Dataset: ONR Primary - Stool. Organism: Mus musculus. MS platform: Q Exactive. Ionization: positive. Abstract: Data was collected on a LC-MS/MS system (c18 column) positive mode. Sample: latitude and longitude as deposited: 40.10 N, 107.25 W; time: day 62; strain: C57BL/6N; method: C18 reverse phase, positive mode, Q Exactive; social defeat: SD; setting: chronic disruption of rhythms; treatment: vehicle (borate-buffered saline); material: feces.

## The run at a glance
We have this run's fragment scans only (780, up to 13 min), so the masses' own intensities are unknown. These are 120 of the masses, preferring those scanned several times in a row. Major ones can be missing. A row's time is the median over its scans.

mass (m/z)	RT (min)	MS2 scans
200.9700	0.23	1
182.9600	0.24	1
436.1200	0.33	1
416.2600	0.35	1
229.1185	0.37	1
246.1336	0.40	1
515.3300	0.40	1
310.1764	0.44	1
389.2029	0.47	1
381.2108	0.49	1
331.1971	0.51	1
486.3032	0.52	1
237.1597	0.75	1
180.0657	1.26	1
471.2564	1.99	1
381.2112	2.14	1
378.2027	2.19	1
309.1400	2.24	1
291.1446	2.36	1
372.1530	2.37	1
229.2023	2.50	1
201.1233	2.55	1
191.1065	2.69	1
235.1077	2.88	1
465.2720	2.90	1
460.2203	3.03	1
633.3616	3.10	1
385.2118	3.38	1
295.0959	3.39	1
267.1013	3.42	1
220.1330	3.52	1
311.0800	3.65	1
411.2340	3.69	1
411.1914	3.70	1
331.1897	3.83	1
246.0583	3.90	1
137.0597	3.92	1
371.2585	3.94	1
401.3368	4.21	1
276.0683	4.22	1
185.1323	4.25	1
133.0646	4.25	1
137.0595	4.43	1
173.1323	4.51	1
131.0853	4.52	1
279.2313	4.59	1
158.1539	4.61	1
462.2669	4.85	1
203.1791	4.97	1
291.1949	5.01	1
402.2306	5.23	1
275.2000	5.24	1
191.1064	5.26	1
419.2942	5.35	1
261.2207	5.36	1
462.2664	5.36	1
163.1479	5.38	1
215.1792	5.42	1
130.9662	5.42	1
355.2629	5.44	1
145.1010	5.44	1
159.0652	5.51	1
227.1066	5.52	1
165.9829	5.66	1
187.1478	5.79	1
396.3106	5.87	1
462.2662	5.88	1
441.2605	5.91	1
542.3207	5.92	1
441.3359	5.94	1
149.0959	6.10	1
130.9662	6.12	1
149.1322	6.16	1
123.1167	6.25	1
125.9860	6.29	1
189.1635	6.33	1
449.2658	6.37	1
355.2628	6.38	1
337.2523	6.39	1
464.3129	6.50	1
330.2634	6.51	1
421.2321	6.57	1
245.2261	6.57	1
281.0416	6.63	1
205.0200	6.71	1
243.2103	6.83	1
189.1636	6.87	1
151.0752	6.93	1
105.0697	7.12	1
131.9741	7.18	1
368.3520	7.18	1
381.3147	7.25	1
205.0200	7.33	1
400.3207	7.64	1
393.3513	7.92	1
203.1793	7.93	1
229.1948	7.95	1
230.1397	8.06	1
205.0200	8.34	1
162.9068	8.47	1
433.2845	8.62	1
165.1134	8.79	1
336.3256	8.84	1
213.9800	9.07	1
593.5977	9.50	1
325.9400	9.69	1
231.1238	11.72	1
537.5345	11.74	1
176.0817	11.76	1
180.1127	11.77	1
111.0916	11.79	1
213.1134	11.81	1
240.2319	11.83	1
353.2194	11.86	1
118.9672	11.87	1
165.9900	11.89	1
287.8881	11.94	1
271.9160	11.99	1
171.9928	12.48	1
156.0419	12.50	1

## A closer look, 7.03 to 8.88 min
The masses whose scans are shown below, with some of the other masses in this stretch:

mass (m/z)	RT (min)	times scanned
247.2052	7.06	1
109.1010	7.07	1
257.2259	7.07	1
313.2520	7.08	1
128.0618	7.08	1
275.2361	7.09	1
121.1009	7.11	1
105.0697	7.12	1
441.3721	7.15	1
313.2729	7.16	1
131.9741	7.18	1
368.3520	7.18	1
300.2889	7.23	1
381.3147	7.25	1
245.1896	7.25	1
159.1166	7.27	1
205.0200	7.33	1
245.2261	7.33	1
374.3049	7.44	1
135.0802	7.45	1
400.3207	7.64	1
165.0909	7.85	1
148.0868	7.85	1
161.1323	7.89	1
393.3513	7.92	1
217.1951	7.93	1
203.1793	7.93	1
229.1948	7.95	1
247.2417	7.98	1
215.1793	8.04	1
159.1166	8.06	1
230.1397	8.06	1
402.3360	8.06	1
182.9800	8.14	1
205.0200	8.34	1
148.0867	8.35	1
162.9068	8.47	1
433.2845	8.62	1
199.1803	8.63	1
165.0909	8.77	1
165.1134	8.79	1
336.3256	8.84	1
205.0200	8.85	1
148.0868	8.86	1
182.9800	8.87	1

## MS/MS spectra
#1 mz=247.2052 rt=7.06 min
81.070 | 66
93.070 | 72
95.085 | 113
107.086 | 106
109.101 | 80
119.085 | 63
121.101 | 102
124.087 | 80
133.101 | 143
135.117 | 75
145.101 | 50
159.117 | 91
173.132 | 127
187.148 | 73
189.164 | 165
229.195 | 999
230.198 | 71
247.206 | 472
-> Composition C17H27O+; not identified further.
Peaks:
  81.070 C6H9+
  93.070 C7H9+
  95.085 C7H11+
  107.086 C8H11+
  109.101 C8H13+
  119.085 C9H11+
  121.101 C9H13+
  133.101 C10H13+
  135.117 C10H15+
  145.101 C11H13+
  159.117 C12H15+ (C5H12O lost)
  173.132 C13H17+ (C4H10O lost)
  187.148 C14H19+ (C3H8O lost)
  189.164 C14H21+ (C3H6O lost)
  229.195 C17H25+ (H2O lost)
  247.206 precursor
Structure candidates for C17H26O [M+H]+, most likely first:
  CC(=O)CC1(C)C2CC3(CC=C2C)C(C)CCC13, p=0.13
  CCC=CCC=CCC=CCC=CCCC(C)=O (in silico), p=0.03
  other, p=0.84

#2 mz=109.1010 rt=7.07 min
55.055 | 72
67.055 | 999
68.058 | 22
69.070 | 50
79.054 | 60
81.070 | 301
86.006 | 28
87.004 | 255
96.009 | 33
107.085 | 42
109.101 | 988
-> Composition C8H13+; not identified further.
Peaks:
  55.055 C4H7+ (C4H6 lost)
  67.055 C5H7+ (C3H6 lost)
  69.070 C5H9+ (C3H4 lost)
  79.054 C6H7+ (C2H6 lost)
  81.070 C6H9+ (C2H4 lost)
  109.101 precursor

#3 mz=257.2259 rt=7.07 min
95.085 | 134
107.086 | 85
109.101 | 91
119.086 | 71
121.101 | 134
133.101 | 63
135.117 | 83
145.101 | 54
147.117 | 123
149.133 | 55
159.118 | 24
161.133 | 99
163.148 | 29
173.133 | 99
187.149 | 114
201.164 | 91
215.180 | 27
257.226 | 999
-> Composition C19H29+; not identified further.
Peaks:
  95.085 C7H11+
  107.086 C8H11+
  109.101 C8H13+
  119.086 C9H11+
  121.101 C9H13+
  133.101 C10H13+
  135.117 C10H15+
  145.101 C11H13+
  147.117 C11H15+
  149.133 C11H17+
  159.118 C12H15+ (C7H14 lost)
  161.133 C12H17+ (C7H12 lost)
  163.148 C12H19+ (C7H10 lost)
  173.133 C13H17+ (C6H12 lost)
  187.149 C14H19+ (C5H10 lost)
  201.164 C15H21+ (C4H8 lost)
  215.180 C16H23+ (C3H6 lost)
  257.226 precursor

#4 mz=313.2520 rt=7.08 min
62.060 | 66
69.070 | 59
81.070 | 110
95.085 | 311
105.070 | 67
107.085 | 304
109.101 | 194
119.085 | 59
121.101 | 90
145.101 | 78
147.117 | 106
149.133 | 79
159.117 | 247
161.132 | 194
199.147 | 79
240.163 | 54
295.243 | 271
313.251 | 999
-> Neutral losses: H2O to 295.243. Fragments with one fitting formula: 161.132 C12H17+, 159.117 C12H15+, 149.133 C11H17+, 147.117 C11H15+, 145.101 C11H13+, 121.101 C9H13+, 119.085 C9H11+, 109.101 C8H13+, 107.085 C8H11+, 105.070 C8H9+, 95.085 C7H11+, 81.070 C6H9+, 69.070 C5H9+, 62.060 C2H8NO+. No formula scored well. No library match.

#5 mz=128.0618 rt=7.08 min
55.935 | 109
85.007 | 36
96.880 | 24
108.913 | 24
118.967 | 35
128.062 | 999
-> Reads as inorganic or metal-containing ion. A better scan would help confirm this.

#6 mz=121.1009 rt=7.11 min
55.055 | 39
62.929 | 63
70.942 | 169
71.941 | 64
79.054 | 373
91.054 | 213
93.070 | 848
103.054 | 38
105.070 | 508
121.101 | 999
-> Composition C9H13+; not identified further.
Peaks:
  55.055 C4H7+ (C5H6 lost)
  79.054 C6H7+ (C3H6 lost)
  91.054 C7H7+ (C2H6 lost)
  93.070 C7H9+ (C2H4 lost)
  105.070 C8H9+ (CH4 lost)
  121.101 precursor

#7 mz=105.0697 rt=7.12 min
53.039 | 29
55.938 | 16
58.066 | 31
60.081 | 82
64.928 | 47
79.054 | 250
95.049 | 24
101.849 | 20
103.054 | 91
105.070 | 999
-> Composition C8H9+; not identified further.
Peaks:
  53.039 C4H5+ (C4H4 lost)
  79.054 C6H7+ (C2H2 lost)
  105.070 precursor

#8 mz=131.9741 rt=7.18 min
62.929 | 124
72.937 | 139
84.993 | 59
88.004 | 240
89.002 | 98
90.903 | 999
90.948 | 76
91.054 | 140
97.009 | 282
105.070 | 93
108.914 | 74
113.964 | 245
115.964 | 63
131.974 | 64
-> Reads as inorganic or metal-containing ion. A better scan would help confirm this.

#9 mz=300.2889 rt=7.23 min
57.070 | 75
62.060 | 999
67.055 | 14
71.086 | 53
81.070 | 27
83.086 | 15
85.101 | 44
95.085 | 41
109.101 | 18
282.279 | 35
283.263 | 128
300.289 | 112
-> C18H37NO2, seen as [M+H]+. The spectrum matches Palmitoylethanolamide, C(CO)NC(=O)CCCCCCCCCCCCCCC (MSI level 2). Chain isomers are possible.
Peaks:
  57.070 C4H9+
  62.060 C2H8NO+
  67.055 C5H7+
  71.086 C5H11+
  81.070 C6H9+
  83.086 C6H11+
  85.101 C6H13+
  95.085 C7H11+
  109.101 C8H13+
  282.279 C18H36NO+ (H2O lost)
  283.263 C18H35O2+ (NH3 lost)
  300.289 precursor

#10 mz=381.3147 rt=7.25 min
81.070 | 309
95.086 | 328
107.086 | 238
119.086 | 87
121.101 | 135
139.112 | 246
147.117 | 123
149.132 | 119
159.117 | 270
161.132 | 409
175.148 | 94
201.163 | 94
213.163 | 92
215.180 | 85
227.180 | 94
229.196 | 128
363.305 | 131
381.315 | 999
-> Composition C27H41O+; not identified further. Class: Steroids and steroid derivatives.
Peaks:
  81.070 C6H9+
  95.086 C7H11+
  107.086 C8H11+
  119.086 C9H11+
  121.101 C9H13+
  139.112 C9H15O+
  147.117 C11H15+
  149.132 C11H17+
  159.117 C12H15+
  161.132 C12H17+
  175.148 C13H19+
  201.163 C15H21+
  213.163 C16H21+
  227.180 C17H23+
  229.196 C17H25+
  363.305 C27H39+ (H2O lost)
  381.315 precursor
Structure candidates for C27H42O2 [M+H-H2O]+, most likely first:
  CC(C=O)=CCCC(C)C1CCC2C3CC=C4CC(O)CCC4(C)C3CCC12C, p=0.20
  CC(CCC(=O)C(C)(C)O)C1CCC2C3=CC=C4CCCCC4(C)C3CCC21C, p=0.14
  CC(=O)CCCC=C(C)C1CCC2C3CC=C4CC(O)CCC4(C)C3CCC12C, p=0.12
  24-keto-25dehydrocholesterol, C=C(C)C(=O)CCC(C)C1CCC2C3CC=C4CC(O)CCC4(C)C3CCC12C, p=0.07
  other, p=0.47

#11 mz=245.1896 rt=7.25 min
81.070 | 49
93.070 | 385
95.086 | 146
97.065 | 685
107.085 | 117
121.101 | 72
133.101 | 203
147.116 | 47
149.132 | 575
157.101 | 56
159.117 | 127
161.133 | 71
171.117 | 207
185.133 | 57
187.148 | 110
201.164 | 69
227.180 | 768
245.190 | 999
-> Composition C17H25O+; not identified further.
Peaks:
  81.070 C6H9+
  93.070 C7H9+
  95.086 C7H11+
  97.065 C6H9O+
  107.085 C8H11+
  121.101 C9H13+
  133.101 C10H13+
  147.116 C11H15+ (C6H10O lost)
  149.132 C11H17+ (C6H8O lost)
  157.101 C12H13+ (C5H12O lost)
  159.117 C12H15+ (C5H10O lost)
  161.133 C12H17+ (C5H8O lost)
  171.117 C13H15+ (C4H10O lost)
  185.133 C14H17+ (C3H8O lost)
  187.148 C14H19+ (C3H6O lost)
  201.164 C15H21+ (C2H4O lost)
  227.180 C17H23+ (H2O lost)
  245.190 precursor

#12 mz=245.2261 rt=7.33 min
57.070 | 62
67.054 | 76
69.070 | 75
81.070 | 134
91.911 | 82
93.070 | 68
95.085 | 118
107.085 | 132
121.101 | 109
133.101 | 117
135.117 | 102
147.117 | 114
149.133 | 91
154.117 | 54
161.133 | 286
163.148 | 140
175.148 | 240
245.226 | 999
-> Composition C18H29+; not identified further.
Peaks:
  57.070 C4H9+
  67.054 C5H7+
  69.070 C5H9+
  81.070 C6H9+
  93.070 C7H9+
  95.085 C7H11+
  107.085 C8H11+
  121.101 C9H13+
  133.101 C10H13+
  135.117 C10H15+
  147.117 C11H15+ (C7H14 lost)
  149.133 C11H17+ (C7H12 lost)
  161.133 C12H17+ (C6H12 lost)
  163.148 C12H19+ (C6H10 lost)
  175.148 C13H19+ (C5H10 lost)
  245.226 precursor

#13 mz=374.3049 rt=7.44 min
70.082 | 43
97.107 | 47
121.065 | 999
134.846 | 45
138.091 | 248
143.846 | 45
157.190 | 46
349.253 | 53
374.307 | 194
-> C24H40NO2+; most likely C24H39NO2 as [M+H]+. No structure assigned.
Peaks:
  121.065 C8H9O+
  138.091 C8H12NO+
  374.307 precursor

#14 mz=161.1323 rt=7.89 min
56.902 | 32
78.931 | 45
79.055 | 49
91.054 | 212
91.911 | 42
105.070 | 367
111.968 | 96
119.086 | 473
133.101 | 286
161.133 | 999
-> Composition C12H17+; not identified further.
Peaks:
  79.055 C6H7+ (C6H10 lost)
  91.054 C7H7+ (C5H10 lost)
  105.070 C8H9+ (C4H8 lost)
  119.086 C9H11+ (C3H6 lost)
  133.101 C10H13+ (C2H4 lost)
  161.133 precursor

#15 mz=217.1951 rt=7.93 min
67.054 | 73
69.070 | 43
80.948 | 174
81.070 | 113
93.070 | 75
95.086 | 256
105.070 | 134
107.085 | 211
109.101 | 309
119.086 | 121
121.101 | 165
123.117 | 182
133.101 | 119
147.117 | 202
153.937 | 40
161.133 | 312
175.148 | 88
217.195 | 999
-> Composition C16H25+; not identified further.
Peaks:
  67.054 C5H7+
  69.070 C5H9+
  81.070 C6H9+
  93.070 C7H9+
  95.086 C7H11+
  105.070 C8H9+
  107.085 C8H11+
  109.101 C8H13+
  119.086 C9H11+ (C7H14 lost)
  121.101 C9H13+ (C7H12 lost)
  123.117 C9H15+ (C7H10 lost)
  133.101 C10H13+ (C6H12 lost)
  147.117 C11H15+ (C5H10 lost)
  161.133 C12H17+ (C4H8 lost)
  175.148 C13H19+ (C3H6 lost)
  217.195 precursor

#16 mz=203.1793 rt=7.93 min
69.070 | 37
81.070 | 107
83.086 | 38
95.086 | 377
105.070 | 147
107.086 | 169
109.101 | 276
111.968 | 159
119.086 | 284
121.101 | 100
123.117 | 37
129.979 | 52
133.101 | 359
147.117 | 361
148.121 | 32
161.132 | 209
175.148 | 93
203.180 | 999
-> Composition C15H23+; not identified further.
Peaks:
  69.070 C5H9+
  81.070 C6H9+
  83.086 C6H11+
  95.086 C7H11+
  105.070 C8H9+ (C7H14 lost)
  107.086 C8H11+ (C7H12 lost)
  109.101 C8H13+ (C7H10 lost)
  119.086 C9H11+ (C6H12 lost)
  121.101 C9H13+ (C6H10 lost)
  123.117 C9H15+ (C6H8 lost)
  133.101 C10H13+ (C5H10 lost)
  147.117 C11H15+ (C4H8 lost)
  161.132 C12H17+ (C3H6 lost)
  175.148 C13H19+ (C2H4 lost)
  203.180 precursor

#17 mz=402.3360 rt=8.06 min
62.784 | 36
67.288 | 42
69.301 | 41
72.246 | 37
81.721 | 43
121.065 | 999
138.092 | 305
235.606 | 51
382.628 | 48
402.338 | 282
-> C26H44NO2+; most likely C26H43NO2 as [M+H]+. No structure assigned. Class: Phenols.
Peaks:
  121.065 C8H9O+
  138.092 C8H12NO+
  402.338 precursor

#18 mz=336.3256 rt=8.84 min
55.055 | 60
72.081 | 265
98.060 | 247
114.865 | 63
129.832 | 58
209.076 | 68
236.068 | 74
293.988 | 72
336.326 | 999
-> Likely the lipid FA 18:1 amide of pyrrolidine (C22H41NO, [M+H]+). A better scan would help confirm this.
Peaks:
  55.055 C4H7+
  72.081 C4H10N+
  98.060 C5H8NO+
  336.326 precursor

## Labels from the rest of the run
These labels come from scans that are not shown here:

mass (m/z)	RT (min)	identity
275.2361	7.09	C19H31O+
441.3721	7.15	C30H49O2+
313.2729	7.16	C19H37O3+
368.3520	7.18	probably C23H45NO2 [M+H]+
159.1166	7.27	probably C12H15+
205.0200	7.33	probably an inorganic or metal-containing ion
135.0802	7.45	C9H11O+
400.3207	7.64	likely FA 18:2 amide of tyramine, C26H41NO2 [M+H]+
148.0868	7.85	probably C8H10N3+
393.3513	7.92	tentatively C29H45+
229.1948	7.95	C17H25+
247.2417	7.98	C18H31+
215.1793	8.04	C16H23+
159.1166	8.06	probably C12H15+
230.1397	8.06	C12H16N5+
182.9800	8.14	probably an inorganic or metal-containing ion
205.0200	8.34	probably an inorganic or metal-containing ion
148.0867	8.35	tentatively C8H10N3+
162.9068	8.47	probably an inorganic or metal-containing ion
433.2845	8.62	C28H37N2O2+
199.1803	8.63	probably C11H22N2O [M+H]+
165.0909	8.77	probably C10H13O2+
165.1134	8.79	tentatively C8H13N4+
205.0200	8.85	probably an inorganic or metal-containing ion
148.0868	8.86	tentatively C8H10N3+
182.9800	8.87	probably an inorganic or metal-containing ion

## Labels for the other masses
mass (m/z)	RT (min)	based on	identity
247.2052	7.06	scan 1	C17H27O+
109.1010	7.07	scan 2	C8H13+
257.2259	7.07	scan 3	C19H29+
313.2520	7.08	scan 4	unknown
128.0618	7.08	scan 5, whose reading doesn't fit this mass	unknown
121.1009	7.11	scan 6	C9H13+
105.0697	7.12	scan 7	C8H9+
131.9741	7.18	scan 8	probably an inorganic or metal-containing ion
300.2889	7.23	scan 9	putatively Palmitoylethanolamide or an isomer, C18H37NO2 [M+H]+
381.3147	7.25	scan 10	C27H41O+
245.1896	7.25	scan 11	C17H25O+
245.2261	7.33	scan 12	C18H29+
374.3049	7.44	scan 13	probably C24H39NO2 [M+H]+
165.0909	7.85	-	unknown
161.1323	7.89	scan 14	C12H17+
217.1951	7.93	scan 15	C16H25+
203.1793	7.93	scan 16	C15H23+
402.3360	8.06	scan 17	probably C26H43NO2 [M+H]+
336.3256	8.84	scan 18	likely FA 18:1 amide of pyrrolidine, C22H41NO [M+H]+, usually a lab contaminant